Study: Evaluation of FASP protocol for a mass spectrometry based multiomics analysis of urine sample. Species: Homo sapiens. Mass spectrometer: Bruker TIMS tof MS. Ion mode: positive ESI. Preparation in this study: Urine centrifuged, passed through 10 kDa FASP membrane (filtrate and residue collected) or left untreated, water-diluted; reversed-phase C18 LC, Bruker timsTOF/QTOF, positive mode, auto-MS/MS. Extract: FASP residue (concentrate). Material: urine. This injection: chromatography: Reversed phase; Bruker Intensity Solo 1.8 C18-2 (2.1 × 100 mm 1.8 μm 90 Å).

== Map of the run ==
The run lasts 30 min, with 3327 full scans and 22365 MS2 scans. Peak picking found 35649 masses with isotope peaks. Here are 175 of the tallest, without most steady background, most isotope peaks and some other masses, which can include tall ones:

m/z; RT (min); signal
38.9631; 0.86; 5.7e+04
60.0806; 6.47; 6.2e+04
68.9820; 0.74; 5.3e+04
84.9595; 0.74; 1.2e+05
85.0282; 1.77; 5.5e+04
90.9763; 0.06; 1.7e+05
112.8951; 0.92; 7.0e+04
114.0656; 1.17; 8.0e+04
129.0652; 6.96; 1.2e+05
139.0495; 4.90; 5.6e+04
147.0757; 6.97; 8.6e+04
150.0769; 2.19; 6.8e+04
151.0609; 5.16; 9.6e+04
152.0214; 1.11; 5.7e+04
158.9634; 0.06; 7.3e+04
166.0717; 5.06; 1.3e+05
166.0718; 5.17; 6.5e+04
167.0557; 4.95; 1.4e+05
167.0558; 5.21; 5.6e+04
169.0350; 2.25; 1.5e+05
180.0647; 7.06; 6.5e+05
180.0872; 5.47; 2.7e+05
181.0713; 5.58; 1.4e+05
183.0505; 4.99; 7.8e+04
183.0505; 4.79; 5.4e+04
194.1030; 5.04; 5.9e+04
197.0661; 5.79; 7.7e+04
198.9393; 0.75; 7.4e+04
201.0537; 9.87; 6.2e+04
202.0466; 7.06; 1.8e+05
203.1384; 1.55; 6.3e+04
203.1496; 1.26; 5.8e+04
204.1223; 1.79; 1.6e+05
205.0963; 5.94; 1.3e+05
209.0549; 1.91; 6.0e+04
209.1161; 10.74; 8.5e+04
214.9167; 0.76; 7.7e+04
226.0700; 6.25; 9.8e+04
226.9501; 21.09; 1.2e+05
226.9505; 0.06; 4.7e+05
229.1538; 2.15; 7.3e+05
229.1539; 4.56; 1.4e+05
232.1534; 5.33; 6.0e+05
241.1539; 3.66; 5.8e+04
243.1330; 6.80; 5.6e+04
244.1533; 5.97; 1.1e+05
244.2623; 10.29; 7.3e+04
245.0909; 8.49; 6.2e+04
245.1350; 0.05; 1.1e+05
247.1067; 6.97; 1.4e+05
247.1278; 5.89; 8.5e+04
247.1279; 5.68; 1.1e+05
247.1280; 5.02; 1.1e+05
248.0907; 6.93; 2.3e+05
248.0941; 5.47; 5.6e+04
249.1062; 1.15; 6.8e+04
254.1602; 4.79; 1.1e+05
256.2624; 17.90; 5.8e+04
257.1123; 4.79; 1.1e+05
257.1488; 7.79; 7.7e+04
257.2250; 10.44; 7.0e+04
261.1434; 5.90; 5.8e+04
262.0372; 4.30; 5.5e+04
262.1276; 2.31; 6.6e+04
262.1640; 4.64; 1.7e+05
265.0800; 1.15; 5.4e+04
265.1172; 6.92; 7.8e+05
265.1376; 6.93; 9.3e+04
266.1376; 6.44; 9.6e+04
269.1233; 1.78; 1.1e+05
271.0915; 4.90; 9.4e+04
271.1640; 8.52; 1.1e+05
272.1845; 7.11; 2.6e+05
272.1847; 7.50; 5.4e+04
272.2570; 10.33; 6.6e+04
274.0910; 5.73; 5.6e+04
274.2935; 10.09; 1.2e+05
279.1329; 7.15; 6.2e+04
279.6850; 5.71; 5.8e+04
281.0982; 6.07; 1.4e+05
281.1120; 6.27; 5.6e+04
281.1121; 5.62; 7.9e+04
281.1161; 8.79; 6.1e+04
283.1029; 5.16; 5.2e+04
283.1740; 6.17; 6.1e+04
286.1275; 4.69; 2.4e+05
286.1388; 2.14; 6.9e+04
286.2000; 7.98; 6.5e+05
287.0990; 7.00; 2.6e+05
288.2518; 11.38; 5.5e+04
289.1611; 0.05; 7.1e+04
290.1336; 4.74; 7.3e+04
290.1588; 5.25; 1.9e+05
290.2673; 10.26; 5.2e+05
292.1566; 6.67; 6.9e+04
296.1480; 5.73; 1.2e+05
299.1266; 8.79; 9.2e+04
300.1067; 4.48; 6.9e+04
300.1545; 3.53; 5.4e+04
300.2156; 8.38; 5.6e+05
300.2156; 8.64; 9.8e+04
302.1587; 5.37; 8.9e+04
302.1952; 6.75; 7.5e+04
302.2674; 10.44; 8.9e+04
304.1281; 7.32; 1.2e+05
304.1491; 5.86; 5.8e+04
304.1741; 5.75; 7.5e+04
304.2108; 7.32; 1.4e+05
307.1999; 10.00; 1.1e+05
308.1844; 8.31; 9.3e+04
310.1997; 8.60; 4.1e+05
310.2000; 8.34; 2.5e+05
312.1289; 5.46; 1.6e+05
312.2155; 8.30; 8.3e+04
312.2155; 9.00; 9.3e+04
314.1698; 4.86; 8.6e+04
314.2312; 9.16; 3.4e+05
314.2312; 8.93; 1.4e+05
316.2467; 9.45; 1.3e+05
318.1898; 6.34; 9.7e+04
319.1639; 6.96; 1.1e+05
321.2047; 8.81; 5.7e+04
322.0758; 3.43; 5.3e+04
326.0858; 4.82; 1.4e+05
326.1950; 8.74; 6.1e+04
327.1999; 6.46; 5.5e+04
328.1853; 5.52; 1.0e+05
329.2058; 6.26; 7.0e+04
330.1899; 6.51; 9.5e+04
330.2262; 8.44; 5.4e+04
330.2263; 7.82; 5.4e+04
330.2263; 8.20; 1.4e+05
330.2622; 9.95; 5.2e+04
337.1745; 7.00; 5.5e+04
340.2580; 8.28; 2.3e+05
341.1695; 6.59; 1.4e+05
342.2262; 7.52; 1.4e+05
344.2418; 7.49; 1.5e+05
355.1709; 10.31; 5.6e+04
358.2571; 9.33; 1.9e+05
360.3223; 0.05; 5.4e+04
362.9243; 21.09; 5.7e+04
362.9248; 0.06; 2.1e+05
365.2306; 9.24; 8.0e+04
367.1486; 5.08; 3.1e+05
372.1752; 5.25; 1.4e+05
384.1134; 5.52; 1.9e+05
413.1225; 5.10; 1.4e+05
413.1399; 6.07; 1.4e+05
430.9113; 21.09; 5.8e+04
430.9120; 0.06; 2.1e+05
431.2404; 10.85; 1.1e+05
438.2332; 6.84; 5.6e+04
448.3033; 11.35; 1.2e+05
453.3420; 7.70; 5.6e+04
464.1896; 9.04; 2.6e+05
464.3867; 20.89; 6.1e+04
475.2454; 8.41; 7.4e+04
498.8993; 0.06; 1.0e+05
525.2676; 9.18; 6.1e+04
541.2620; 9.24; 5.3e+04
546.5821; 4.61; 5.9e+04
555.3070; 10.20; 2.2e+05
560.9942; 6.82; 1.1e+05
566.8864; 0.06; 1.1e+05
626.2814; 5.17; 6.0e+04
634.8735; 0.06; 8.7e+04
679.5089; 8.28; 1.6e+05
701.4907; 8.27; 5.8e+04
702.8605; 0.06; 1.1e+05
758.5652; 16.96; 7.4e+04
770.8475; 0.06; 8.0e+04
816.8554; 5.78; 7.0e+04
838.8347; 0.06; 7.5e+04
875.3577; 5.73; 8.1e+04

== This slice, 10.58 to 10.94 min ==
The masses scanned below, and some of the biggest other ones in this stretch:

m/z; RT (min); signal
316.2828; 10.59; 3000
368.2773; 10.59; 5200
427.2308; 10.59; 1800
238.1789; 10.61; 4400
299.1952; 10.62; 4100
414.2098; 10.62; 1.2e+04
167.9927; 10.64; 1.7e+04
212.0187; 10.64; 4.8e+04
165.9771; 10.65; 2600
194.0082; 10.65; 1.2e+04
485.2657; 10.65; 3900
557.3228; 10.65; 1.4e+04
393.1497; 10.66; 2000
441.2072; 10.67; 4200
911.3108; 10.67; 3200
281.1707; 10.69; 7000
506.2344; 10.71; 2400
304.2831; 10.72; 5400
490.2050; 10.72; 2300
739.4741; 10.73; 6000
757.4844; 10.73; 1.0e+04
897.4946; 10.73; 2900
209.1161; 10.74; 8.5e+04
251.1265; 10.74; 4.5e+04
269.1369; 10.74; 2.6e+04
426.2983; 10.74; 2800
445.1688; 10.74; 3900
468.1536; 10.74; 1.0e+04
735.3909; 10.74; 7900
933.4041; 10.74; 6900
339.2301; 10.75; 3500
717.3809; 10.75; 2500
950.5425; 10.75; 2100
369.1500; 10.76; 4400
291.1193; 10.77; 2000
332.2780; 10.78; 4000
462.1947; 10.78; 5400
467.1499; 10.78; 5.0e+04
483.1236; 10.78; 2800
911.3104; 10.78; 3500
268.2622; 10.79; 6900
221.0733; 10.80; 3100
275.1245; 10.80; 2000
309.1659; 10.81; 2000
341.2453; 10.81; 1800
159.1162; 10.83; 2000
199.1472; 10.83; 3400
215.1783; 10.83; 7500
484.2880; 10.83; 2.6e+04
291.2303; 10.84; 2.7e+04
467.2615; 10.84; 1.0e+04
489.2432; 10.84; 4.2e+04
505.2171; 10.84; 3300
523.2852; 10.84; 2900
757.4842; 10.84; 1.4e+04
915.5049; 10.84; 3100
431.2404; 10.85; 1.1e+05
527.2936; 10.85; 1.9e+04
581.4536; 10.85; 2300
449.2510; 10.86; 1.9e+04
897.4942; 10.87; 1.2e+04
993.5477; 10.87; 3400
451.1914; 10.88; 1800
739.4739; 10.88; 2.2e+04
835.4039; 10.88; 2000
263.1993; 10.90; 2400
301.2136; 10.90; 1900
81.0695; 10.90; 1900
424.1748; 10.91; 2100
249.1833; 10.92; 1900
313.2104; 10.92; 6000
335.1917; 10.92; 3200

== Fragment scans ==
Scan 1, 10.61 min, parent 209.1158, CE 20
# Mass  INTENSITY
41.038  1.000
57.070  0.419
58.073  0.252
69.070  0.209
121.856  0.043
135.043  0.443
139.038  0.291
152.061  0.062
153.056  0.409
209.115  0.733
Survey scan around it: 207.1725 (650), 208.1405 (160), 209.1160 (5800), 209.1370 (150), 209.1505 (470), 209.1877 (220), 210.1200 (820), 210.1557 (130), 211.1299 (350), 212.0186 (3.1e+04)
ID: Likely formula C12H16O3 ([M+H]+, ion C12H17O3+).
Peak formulas, by exact mass:
  209.115 precursor
  139.038 C7H7O3+ (loss of C5H10)
  135.043 C8H7O2+ (loss of C4H10O)
  69.070 C5H9+
  57.070 C4H9+
  41.038 C3H5+

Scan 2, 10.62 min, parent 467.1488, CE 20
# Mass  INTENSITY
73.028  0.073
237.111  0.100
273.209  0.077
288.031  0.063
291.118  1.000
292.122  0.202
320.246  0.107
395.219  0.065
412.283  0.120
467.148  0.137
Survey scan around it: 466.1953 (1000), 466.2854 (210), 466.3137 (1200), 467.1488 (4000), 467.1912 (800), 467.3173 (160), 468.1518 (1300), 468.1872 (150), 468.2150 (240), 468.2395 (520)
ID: Likely formula C20H28O11 ([M+Na]+, ion C20H28NaO11+). This scan alone may not settle the call.
Peak formulas, by exact mass:
  467.148 precursor
  291.118 C14H20NaO5+
  237.111 C13H17O4+
  73.028 C3H5O2+
Structure candidates for C20H28O11 [M+Na]+, most likely first:
  CC12CCC(C(=O)OC3OC(C(=O)O)C(O)C(O)C3O)C(CCC(=O)O)C1CCC2=O (0.13)
  other (0.87)

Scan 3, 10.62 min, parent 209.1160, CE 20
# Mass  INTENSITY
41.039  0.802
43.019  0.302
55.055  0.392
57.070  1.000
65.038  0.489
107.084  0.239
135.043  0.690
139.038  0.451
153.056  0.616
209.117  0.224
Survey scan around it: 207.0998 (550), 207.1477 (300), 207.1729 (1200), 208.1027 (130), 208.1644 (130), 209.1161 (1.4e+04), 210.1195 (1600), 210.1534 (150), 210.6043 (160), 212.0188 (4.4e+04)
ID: Tentative composition C12H17O3+.
Peak formulas, by exact mass:
  209.117 precursor
  139.038 C7H7O3+ (loss of C5H10)
  135.043 C8H7O2+ (loss of C4H10O)
  65.038 C5H5+
  57.070 C4H9+
  55.055 C4H7+
  41.039 C3H5+

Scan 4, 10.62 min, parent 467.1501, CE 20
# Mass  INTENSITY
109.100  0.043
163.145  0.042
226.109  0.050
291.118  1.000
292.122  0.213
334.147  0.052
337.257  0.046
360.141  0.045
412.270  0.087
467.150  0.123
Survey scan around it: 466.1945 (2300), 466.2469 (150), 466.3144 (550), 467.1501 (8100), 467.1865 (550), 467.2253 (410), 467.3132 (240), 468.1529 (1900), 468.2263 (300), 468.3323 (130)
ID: Tentative composition C20H28NaO11+.
Peak formulas, by exact mass:
  467.150 precursor
  291.118 C14H20NaO5+
  109.100 C8H13+

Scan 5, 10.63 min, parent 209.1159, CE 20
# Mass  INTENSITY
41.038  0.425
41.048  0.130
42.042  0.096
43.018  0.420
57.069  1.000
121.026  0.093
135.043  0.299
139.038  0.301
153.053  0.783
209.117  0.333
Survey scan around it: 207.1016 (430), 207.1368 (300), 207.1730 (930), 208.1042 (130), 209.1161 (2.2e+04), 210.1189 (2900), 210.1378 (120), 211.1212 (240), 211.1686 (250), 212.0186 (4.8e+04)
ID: Likely formula C12H16O3 ([M+H]+, ion C12H17O3+).
Peak formulas, by exact mass:
  209.117 precursor
  153.053 C8H9O3+ (loss of C4H8)
  139.038 C7H7O3+ (loss of C5H10)
  135.043 C8H7O2+ (loss of C4H10O)
  57.069 C4H9+
  43.018 C2H3O+
  41.038 C3H5+

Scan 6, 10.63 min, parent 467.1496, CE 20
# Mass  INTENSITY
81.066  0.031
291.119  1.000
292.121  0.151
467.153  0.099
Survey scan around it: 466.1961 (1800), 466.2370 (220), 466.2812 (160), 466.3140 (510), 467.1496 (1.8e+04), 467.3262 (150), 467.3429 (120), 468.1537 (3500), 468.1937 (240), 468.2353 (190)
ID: Likely formula C20H28O11 ([M+Na]+, ion C20H28NaO11+). This scan alone may not settle the call.
Peak formulas, by exact mass:
  467.153 precursor
  291.119 C14H20NaO5+
Structure candidates for C20H28O11 [M+Na]+, most likely first:
  CC12CCC(C(=O)OC3OC(C(=O)O)C(O)C(O)C3O)C(CCC(=O)O)C1CCC2=O (0.13)
  other (0.87)

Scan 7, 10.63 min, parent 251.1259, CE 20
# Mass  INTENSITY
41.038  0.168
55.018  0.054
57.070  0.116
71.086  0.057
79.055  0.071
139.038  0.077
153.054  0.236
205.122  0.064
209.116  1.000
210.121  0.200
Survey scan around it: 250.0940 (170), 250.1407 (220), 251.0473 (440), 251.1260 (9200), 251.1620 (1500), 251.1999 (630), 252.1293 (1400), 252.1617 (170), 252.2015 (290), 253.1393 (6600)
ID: Likely formula C14H18O4 ([M+H]+, ion C14H19O4+). This scan alone may not settle the call.
Peak formulas, by exact mass:
  209.116 C12H17O3+ (loss of C2H2O)
  205.122 C13H17O2+ (loss of CH2O2)
  153.054 C8H9O3+ (loss of C6H10O)
  139.038 C7H7O3+
  79.055 C6H7+
  71.086 C5H11+
  57.070 C4H9+
  55.018 C3H3O+
  41.038 C3H5+

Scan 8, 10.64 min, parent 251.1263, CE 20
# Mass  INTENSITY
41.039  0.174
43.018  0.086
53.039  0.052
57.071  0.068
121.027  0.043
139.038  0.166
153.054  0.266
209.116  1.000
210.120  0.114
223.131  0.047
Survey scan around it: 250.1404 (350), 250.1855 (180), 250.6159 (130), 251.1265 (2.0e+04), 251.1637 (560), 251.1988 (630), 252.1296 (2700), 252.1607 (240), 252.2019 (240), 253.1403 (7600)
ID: Likely formula C14H18O4 ([M+H]+, ion C14H19O4+). This scan alone may not settle the call.
Peak formulas, by exact mass:
  223.131 C13H19O3+ (loss of CO)
  209.116 C12H17O3+ (loss of C2H2O)
  153.054 C8H9O3+ (loss of C6H10O)
  139.038 C7H7O3+
  121.027 C7H5O2+
  57.071 C4H9+
  53.039 C4H5+
  43.018 C2H3O+
  41.039 C3H5+

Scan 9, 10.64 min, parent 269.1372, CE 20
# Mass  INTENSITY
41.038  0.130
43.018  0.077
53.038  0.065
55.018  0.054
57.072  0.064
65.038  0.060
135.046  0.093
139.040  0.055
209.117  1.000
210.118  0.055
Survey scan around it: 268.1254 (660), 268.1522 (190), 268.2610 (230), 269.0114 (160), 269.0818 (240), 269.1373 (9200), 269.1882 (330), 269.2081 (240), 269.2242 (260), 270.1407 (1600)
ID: Tentative composition C14H21O5+.
Peak formulas, by exact mass:
  209.117 C12H17O3+ (loss of C2H4O2)
  65.038 C5H5+
  55.018 C3H3O+
  53.038 C4H5+
  43.018 C2H3O+
  41.038 C3H5+
Structure candidates for C14H20O5 [M+H]+, most likely first:
  CCCCCc1oc(CCC(=O)O)c(C(=O)O)c1C (0.48)
  other (0.52)

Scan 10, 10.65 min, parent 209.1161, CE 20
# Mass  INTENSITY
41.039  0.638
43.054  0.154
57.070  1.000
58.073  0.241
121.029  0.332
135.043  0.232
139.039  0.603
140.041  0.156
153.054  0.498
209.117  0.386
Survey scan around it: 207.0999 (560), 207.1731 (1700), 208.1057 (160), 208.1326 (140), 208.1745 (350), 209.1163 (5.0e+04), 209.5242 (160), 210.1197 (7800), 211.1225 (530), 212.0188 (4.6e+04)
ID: Elutes with scan 7, which has this ion among its fragments, so it may be a piece broken off in the ion source. Without that clue: Likely formula C12H16O3 ([M+H]+, ion C12H17O3+).
Peak formulas, by exact mass:
  209.117 precursor
  153.054 C8H9O3+ (loss of C4H8)
  139.039 C7H7O3+ (loss of C5H10)
  135.043 C8H7O2+ (loss of C4H10O)
  121.029 C7H5O2+ (loss of C5H12O)
  57.070 C4H9+
  43.054 C3H7+
  41.039 C3H5+

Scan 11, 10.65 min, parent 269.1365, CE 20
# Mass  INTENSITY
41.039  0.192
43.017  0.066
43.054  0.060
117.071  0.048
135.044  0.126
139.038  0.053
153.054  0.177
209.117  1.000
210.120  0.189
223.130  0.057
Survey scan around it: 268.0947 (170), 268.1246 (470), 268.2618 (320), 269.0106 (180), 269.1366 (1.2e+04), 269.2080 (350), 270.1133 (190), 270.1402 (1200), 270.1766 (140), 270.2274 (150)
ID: Tentative composition C14H21O5+.
Peak formulas, by exact mass:
  209.117 C12H17O3+ (loss of C2H4O2)
  153.054 C8H9O3+
  139.038 C7H7O3+
  135.044 C8H7O2+
  43.054 C3H7+
  43.017 C2H3O+
  41.039 C3H5+
Structure candidates for C14H20O5 [M+H]+, most likely first:
  CCCCCc1oc(CCC(=O)O)c(C(=O)O)c1C (0.48)
  other (0.52)

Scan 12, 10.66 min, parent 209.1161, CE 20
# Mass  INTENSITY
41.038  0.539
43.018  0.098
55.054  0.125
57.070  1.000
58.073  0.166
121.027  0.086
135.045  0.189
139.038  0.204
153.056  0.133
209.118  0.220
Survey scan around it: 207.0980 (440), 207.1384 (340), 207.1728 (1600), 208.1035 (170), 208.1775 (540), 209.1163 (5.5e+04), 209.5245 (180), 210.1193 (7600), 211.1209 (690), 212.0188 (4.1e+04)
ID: Comes out with scan 7, which has this ion among its fragments, so it may be a piece formed before the scan. Without that clue: Likely formula C12H16O3 ([M+H]+, ion C12H17O3+).
Peak formulas, by exact mass:
  209.118 precursor
  139.038 C7H7O3+ (loss of C5H10)
  57.070 C4H9+
  55.054 C4H7+
  43.018 C2H3O+
  41.038 C3H5+

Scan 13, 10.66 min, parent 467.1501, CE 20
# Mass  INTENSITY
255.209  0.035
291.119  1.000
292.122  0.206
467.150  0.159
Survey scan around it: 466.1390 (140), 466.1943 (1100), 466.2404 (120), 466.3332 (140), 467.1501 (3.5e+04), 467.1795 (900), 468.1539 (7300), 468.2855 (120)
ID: Tentative composition C20H28NaO11+.
Peak formulas, by exact mass:
  467.150 precursor
  291.119 C14H20NaO5+

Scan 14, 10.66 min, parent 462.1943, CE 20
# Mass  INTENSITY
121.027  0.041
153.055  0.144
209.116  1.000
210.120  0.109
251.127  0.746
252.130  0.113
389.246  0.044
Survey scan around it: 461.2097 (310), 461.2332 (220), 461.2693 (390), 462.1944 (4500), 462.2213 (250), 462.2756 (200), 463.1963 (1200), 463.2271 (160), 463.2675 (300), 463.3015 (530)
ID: Elutes with scan 2, and together they fit one molecule, C20H28O11, as [M+Na]+ there and [M+NH4]+ here. That would make the ion C20H32NO11+.
Peak formulas, by exact mass:
  251.127 C14H19O4+
  209.116 C12H17O3+
  153.055 C8H9O3+
  121.027 C7H5O2+

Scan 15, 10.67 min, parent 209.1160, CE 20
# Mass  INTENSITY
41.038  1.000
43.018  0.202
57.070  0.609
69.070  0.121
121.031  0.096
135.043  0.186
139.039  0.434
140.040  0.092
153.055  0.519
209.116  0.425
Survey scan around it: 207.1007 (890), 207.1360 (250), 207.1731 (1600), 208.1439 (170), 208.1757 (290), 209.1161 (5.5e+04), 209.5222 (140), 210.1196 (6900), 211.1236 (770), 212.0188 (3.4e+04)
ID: Comes out with scan 7, which has this ion among its fragments, so it may be a piece broken off in the ion source. From this scan alone: Likely formula C12H16O3 ([M+H]+, ion C12H17O3+).
Peak formulas, by exact mass:
  209.116 precursor
  153.055 C8H9O3+ (loss of C4H8)
  139.039 C7H7O3+ (loss of C5H10)
  135.043 C8H7O2+ (loss of C4H10O)
  69.070 C5H9+
  57.070 C4H9+
  43.018 C2H3O+
  41.038 C3H5+

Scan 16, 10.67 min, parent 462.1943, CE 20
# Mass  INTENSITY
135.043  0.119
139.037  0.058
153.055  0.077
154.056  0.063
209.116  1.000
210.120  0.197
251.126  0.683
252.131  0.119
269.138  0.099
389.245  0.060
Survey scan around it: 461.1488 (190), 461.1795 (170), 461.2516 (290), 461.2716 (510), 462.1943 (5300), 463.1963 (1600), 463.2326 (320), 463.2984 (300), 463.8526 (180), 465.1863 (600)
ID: Elutes with scan 2, and the two masses fit one molecule, C20H28O11, as [M+Na]+ there and [M+NH4]+ here. So this ion is probably C20H32NO11+.
Peak formulas, by exact mass:
  269.138 C14H21O5+
  251.126 C14H19O4+
  209.116 C12H17O3+
  135.043 C8H7O2+

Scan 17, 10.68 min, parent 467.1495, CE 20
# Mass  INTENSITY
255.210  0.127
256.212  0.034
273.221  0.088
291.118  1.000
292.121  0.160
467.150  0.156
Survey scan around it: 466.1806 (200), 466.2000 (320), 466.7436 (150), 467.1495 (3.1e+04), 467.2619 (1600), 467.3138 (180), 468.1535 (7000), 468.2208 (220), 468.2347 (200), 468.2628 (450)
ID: Tentative composition C20H28NaO11+.
Peak formulas, by exact mass:
  467.150 precursor
  291.118 C14H20NaO5+

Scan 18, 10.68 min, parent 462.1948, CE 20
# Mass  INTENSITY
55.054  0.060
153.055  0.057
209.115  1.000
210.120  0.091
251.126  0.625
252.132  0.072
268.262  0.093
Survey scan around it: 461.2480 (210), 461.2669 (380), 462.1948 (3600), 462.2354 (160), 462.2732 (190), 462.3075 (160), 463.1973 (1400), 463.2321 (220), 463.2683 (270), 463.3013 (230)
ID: Comes out with scan 2, and together they fit one molecule, C20H28O11, as [M+Na]+ there and [M+NH4]+ here. That would make the ion C20H32NO11+.

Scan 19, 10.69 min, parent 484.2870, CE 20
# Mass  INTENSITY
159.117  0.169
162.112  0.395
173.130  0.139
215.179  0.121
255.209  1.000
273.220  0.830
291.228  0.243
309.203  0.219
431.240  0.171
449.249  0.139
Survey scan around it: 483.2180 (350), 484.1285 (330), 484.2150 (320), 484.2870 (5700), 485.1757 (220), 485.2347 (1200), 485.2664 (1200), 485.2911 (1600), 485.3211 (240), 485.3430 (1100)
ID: Tentative composition C25H42NO8+.
Peak formulas, by exact mass:
  431.240 C25H35O6+ (loss of 2 H2O + NH3)
  273.220 C19H29O+
  255.209 C19H27+
  215.179 C16H23+
  162.112 C7H16NO3+
  159.117 C12H15+

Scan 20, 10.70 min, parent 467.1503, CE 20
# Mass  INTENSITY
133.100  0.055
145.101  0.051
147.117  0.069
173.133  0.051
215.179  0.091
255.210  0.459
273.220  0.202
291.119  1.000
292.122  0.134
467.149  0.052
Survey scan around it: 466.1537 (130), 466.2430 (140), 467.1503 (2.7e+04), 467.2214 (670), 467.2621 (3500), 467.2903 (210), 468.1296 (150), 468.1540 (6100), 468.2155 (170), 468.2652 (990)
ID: Likely formula C20H28O11 ([M+Na]+, ion C20H28NaO11+).
Peak formulas, by exact mass:
  467.149 precursor
  291.119 C14H20NaO5+
  215.179 C16H23+
  173.133 C13H17+
  147.117 C11H15+
  145.101 C11H13+
  133.100 C10H13+
Structure candidates for C20H28O11 [M+Na]+, most likely first:
  CC12CCC(C(=O)OC3OC(C(=O)O)C(O)C(O)C3O)C(CCC(=O)O)C1CCC2=O (0.16)
  other (0.84)

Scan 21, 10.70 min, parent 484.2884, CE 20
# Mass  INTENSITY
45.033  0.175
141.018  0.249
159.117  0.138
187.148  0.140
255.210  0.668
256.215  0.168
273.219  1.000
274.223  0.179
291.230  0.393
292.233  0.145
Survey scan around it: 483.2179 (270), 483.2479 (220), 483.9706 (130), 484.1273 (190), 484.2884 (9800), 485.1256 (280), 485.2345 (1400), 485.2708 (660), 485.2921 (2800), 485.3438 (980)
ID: [M+NH4]+ of C25H38O8; probably Androsterone glucuronide, CC12CCC3C(CCC4CC(OC5OC(C(=O)O)C(O)C(O)C5O)CCC43C)C1CCC2=O or a near isomer. Class: Steroids and steroid derivatives.
Peak formulas, by exact mass:
  291.230 C19H31O2+
  273.219 C19H29O+
  255.210 C19H27+
  187.148 C14H19+
  159.117 C12H15+
  141.018 C6H5O4+
  45.033 C2H5O+

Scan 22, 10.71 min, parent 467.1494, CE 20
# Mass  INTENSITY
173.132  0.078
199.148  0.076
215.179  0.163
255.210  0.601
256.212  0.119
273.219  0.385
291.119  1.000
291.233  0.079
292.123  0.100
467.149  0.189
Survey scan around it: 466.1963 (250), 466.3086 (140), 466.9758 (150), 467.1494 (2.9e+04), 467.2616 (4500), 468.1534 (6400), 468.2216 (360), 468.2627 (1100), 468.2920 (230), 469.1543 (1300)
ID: Likely formula C20H28O11 ([M+Na]+, ion C20H28NaO11+).
Peak formulas, by exact mass:
  467.149 precursor
  291.119 C14H20NaO5+
  215.179 C16H23+
  199.148 C15H19+
  173.132 C13H17+
Structure candidates for C20H28O11 [M+Na]+, most likely first:
  CC12CCC(C(=O)OC3OC(C(=O)O)C(O)C(O)C3O)C(CCC(=O)O)C1CCC2=O (0.15)
  other (0.85)

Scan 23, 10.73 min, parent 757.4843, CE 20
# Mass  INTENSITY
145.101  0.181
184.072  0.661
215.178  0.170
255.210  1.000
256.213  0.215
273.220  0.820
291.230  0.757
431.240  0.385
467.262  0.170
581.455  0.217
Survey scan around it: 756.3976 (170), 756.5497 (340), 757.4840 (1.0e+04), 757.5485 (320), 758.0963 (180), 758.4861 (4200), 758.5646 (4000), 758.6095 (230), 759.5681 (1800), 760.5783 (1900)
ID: Neutral losses: C6H8O6 to 581.455. By mass alone: 145.101 C11H13+.

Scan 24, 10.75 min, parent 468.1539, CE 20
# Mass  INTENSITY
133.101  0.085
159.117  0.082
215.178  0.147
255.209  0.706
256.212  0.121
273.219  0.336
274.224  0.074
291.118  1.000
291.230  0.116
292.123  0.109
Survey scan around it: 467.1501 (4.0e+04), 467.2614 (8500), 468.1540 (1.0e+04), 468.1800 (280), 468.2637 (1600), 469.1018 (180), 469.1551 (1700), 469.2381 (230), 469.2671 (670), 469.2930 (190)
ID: Likely formula C20H28O11 ([M+Na]+, ion C20H28NaO11+). The selected precursor is its M+1 isotope peak.

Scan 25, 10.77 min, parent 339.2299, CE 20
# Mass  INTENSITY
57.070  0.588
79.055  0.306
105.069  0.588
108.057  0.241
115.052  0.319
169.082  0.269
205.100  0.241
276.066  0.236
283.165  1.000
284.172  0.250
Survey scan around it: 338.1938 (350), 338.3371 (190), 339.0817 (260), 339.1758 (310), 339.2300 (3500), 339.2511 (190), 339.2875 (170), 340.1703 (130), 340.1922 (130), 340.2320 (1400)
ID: By mass alone: 57.070 C4H9+.

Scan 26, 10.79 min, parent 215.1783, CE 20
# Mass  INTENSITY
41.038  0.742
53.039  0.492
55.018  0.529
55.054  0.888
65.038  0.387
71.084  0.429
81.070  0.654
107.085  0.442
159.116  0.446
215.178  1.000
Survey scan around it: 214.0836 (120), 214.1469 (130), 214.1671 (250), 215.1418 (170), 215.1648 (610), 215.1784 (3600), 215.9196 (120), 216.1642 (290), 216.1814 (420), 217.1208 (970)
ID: Appears at about the same time as scan 22, which has this ion among its fragments, so it may be a piece broken off in the ion source. Without that clue: Tentative composition C16H23+.
Peak formulas, by exact mass:
  215.178 precursor
  159.116 C12H15+ (loss of C4H8)
  107.085 C8H11+
  81.070 C6H9+
  65.038 C5H5+
  55.054 C4H7+
  53.039 C4H5+
  41.038 C3H5+

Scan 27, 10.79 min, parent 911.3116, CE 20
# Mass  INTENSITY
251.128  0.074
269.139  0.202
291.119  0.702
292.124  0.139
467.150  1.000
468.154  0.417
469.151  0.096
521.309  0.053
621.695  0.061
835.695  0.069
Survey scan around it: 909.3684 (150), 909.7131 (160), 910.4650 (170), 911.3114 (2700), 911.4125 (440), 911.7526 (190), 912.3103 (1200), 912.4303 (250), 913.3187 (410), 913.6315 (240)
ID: Elutes with scan 2, and together they fit one molecule, C20H28O11, as [M+Na]+ there and [2M+Na]+ here. The ion is then C40H56NaO22+.
Peak formulas, by exact mass:
  521.309 C29H45O8+
  469.151 C16H30NaO14+
  467.150 C20H28NaO11+
  291.119 C14H20NaO5+

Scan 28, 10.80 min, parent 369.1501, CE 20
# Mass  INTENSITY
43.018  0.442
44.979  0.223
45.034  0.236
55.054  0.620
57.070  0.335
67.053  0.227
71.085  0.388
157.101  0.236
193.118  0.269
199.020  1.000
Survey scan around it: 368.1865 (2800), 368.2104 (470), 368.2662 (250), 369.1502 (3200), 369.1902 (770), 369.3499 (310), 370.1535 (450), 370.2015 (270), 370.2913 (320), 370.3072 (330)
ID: Tentative composition C16H26NaO8+.
Peak formulas, by exact mass:
  199.020 C6H8NaO6+
  157.101 C12H13+
  71.085 C5H11+
  67.053 C5H7+
  57.070 C4H9+
  55.054 C4H7+
  45.034 C2H5O+
  43.018 C2H3O+

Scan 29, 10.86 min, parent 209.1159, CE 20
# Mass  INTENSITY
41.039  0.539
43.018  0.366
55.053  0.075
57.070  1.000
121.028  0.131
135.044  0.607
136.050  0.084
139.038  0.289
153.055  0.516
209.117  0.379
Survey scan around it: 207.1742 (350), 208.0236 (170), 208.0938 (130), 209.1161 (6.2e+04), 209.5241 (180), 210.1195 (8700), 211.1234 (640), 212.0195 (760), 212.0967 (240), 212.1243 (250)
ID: This mass peaks at the same time as that of scan 7, whose fragments include this mass, so it may be a piece formed before the scan. Going by this scan only: Likely formula C12H16O3 ([M+H]+, ion C12H17O3+).
Peak formulas, by exact mass:
  209.117 precursor
  153.055 C8H9O3+ (loss of C4H8)
  139.038 C7H7O3+ (loss of C5H10)
  135.044 C8H7O2+ (loss of C4H10O)
  121.028 C7H5O2+ (loss of C5H12O)
  57.070 C4H9+
  43.018 C2H3O+
  41.039 C3H5+

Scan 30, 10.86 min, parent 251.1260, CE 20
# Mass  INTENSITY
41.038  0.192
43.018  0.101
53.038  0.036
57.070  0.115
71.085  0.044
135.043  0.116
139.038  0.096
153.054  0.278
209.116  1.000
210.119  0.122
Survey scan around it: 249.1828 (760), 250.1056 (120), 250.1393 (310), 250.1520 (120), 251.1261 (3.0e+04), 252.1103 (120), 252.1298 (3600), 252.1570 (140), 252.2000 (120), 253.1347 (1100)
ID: This mass peaks at the same time as that of scan 9, and the two masses fit one molecule, C14H20O5, as [M+H]+ there and [M+H-H2O]+ here. The ion is then C14H19O4+.
Peak formulas, by exact mass:
  209.116 C12H17O3+ (loss of C2H2O)
  153.054 C8H9O3+ (loss of C6H10O)
  139.038 C7H7O3+
  135.043 C8H7O2+
  71.085 C5H11+
  57.070 C4H9+
  43.018 C2H3O+
  41.038 C3H5+

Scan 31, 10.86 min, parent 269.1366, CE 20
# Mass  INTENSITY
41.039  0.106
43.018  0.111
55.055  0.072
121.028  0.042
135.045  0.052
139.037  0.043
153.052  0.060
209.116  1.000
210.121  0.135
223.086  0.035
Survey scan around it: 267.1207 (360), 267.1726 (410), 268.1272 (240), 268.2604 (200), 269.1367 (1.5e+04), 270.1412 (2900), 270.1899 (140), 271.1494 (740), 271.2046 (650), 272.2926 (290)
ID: Tentative composition C14H21O5+.
Peak formulas, by exact mass:
  209.116 C12H17O3+ (loss of C2H4O2)
  121.028 C7H5O2+
  55.055 C4H7+
  43.018 C2H3O+
  41.039 C3H5+
Structure candidates for C14H20O5 [M+H]+, most likely first:
  CCCCCc1oc(CCC(=O)O)c(C(=O)O)c1C (0.48)
  other (0.52)

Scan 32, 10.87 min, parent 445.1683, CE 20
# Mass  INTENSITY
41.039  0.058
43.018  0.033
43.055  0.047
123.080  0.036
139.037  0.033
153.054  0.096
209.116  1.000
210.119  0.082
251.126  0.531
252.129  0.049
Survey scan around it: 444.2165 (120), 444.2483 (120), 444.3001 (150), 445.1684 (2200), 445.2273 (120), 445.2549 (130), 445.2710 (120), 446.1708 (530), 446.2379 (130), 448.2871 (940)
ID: This mass peaks at the same time as that of scan 2, and the two masses fit one molecule, C20H28O11, as [M+Na]+ there and [M+H]+ here. From this scan alone: By mass alone: 153.054 C8H9O3+, 41.039 C3H5+.

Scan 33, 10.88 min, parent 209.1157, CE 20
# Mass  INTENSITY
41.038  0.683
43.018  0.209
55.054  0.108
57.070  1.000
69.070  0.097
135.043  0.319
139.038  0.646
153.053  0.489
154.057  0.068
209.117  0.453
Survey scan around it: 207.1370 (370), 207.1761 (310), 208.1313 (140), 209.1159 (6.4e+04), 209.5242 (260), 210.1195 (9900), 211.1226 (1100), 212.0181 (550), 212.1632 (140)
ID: This mass peaks at the same time as that of scan 7, whose fragments include this mass, so it may be a piece broken off in the ion source. Without that clue: Likely formula C12H16O3 ([M+H]+, ion C12H17O3+).
Peak formulas, by exact mass:
  209.117 precursor
  153.053 C8H9O3+ (loss of C4H8)
  139.038 C7H7O3+ (loss of C5H10)
  135.043 C8H7O2+ (loss of C4H10O)
  69.070 C5H9+
  57.070 C4H9+
  55.054 C4H7+
  43.018 C2H3O+
  41.038 C3H5+

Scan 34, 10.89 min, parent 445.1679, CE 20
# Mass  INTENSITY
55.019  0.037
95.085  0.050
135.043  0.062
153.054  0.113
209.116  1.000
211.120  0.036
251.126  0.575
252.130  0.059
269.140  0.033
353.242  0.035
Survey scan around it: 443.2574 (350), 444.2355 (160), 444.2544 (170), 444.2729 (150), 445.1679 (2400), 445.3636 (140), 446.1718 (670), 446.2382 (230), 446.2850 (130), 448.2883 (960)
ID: This mass peaks at the same time as that of scan 2, and the two masses fit one molecule, C20H28O11, as [M+Na]+ there and [M+H]+ here. The ion is then C20H29O11+.
Peak formulas, by exact mass:
  251.126 C14H19O4+
  209.116 C12H17O3+
  153.054 C8H9O3+
  135.043 C8H7O2+
  95.085 C7H11+
Structure candidates for C20H28O11 [M+H]+, most likely first:
  CCCCCc1oc(CCC(=O)OC2OC(C(=O)O)C(O)C(O)C2O)c(C(=O)O)c1C (in silico) (0.11)
  other (0.89)

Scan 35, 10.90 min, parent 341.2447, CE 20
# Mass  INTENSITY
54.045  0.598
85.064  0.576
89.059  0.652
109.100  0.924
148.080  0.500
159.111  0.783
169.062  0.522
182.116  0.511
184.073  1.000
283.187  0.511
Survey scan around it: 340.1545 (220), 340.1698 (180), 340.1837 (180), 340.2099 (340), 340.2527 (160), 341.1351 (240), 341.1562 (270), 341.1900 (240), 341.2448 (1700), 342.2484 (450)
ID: Not annotated.

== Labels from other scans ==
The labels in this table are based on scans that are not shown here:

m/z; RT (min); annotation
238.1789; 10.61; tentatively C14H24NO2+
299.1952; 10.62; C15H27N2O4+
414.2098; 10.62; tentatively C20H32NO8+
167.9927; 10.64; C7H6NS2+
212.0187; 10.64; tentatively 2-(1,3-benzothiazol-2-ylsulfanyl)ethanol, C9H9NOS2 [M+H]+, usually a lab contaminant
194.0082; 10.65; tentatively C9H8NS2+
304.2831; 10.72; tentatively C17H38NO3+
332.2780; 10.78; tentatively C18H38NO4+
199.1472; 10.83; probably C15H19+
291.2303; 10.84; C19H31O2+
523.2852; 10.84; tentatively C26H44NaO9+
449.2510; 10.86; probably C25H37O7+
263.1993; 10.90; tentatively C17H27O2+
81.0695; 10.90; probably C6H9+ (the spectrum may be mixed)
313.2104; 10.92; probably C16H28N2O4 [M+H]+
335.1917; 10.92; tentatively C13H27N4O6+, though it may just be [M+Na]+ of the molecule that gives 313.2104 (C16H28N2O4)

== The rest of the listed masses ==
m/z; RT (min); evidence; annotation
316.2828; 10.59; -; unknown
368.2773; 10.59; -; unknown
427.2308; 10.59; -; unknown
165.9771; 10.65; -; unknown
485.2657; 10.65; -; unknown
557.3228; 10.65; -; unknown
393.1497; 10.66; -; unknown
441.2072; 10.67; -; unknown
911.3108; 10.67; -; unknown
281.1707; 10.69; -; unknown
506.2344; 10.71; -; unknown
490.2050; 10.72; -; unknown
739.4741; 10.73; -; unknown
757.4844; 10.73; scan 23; unknown
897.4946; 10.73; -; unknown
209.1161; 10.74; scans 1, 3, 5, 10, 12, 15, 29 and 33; probably C12H16O3 [M+H]+
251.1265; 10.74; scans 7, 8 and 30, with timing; probably [M+H-H2O]+ of the molecule that gives 269.1369 (tentatively C14H20O5)
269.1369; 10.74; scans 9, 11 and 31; tentatively C14H21O5+, which with 251.1265 fits [M+H]+ of C14H20O5
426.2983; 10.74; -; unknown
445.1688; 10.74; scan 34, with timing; probably [M+H]+ of the molecule that gives 467.1499 (C20H28O11)
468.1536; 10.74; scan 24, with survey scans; probably an isotope peak of 467.1499
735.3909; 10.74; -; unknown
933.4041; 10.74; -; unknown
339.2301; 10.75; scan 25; unknown
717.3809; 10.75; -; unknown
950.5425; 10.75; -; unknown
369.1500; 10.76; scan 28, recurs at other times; tentatively C16H26NaO8+ (perhaps background, or a peak's tail)
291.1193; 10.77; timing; probably an in-source fragment of the molecule that gives 467.1499 (C20H28O11)
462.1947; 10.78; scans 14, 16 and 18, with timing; probably [M+NH4]+ of the molecule that gives 467.1499 (C20H28O11)
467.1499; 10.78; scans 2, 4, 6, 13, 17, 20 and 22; probably C20H28O11 [M+Na]+
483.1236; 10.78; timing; probably [M+K]+ of the molecule that gives 467.1499 (C20H28O11)
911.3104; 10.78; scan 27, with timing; probably [2M+Na]+ of the molecule that gives 467.1499 (C20H28O11)
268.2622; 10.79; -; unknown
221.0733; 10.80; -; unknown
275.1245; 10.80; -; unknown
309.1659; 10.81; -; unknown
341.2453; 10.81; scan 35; unknown
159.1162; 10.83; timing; probably an in-source fragment of the molecule that gives 484.2880 (likely Androsterone glucuronide or an isomer)
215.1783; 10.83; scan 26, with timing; C16H23+, probably an in-source fragment of the molecule that gives 484.2880 (likely Androsterone glucuronide or an isomer)
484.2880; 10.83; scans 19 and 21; likely Androsterone glucuronide or an isomer, C25H38O8 [M+NH4]+
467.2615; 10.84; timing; probably [M+H]+ of the molecule that gives 484.2880 (likely Androsterone glucuronide or an isomer)
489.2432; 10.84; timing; probably [M+Na]+ of the molecule that gives 484.2880 (likely Androsterone glucuronide or an isomer)
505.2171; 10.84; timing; probably [M+K]+ of the molecule that gives 484.2880 (likely Androsterone glucuronide or an isomer)
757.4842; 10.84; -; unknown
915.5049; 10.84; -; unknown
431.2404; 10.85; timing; probably [M+H-2H2O]+ of the molecule that gives 484.2880 (likely Androsterone glucuronide or an isomer)
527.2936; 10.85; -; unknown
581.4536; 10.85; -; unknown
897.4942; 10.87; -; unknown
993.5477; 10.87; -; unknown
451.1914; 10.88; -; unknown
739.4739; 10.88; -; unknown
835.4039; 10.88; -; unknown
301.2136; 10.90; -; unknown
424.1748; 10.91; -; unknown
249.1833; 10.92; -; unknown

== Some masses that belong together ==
- At 10.74 min, 2 masses probably come from one molecule, C14H20O5: 269.1369 [M+H]+ and 251.1265 [M+H-H2O]+.
- At 10.78 min, 6 masses probably come from one molecule, C20H28O11: 467.1499 [M+Na]+, 445.1688 [M+H]+, 462.1947 [M+NH4]+, 483.1236 [M+K]+, 911.3104 [2M+Na]+ and 291.1193 fragment.
- At 10.83 min, 7 masses probably come from one molecule, likely Androsterone glucuronide or an isomer (C25H38O8): 484.2880 [M+NH4]+, 467.2615 [M+H]+, 489.2432 [M+Na]+, 505.2171 [M+K]+, 431.2404 [M+H-2H2O]+, 159.1162 fragment and 215.1783 fragment.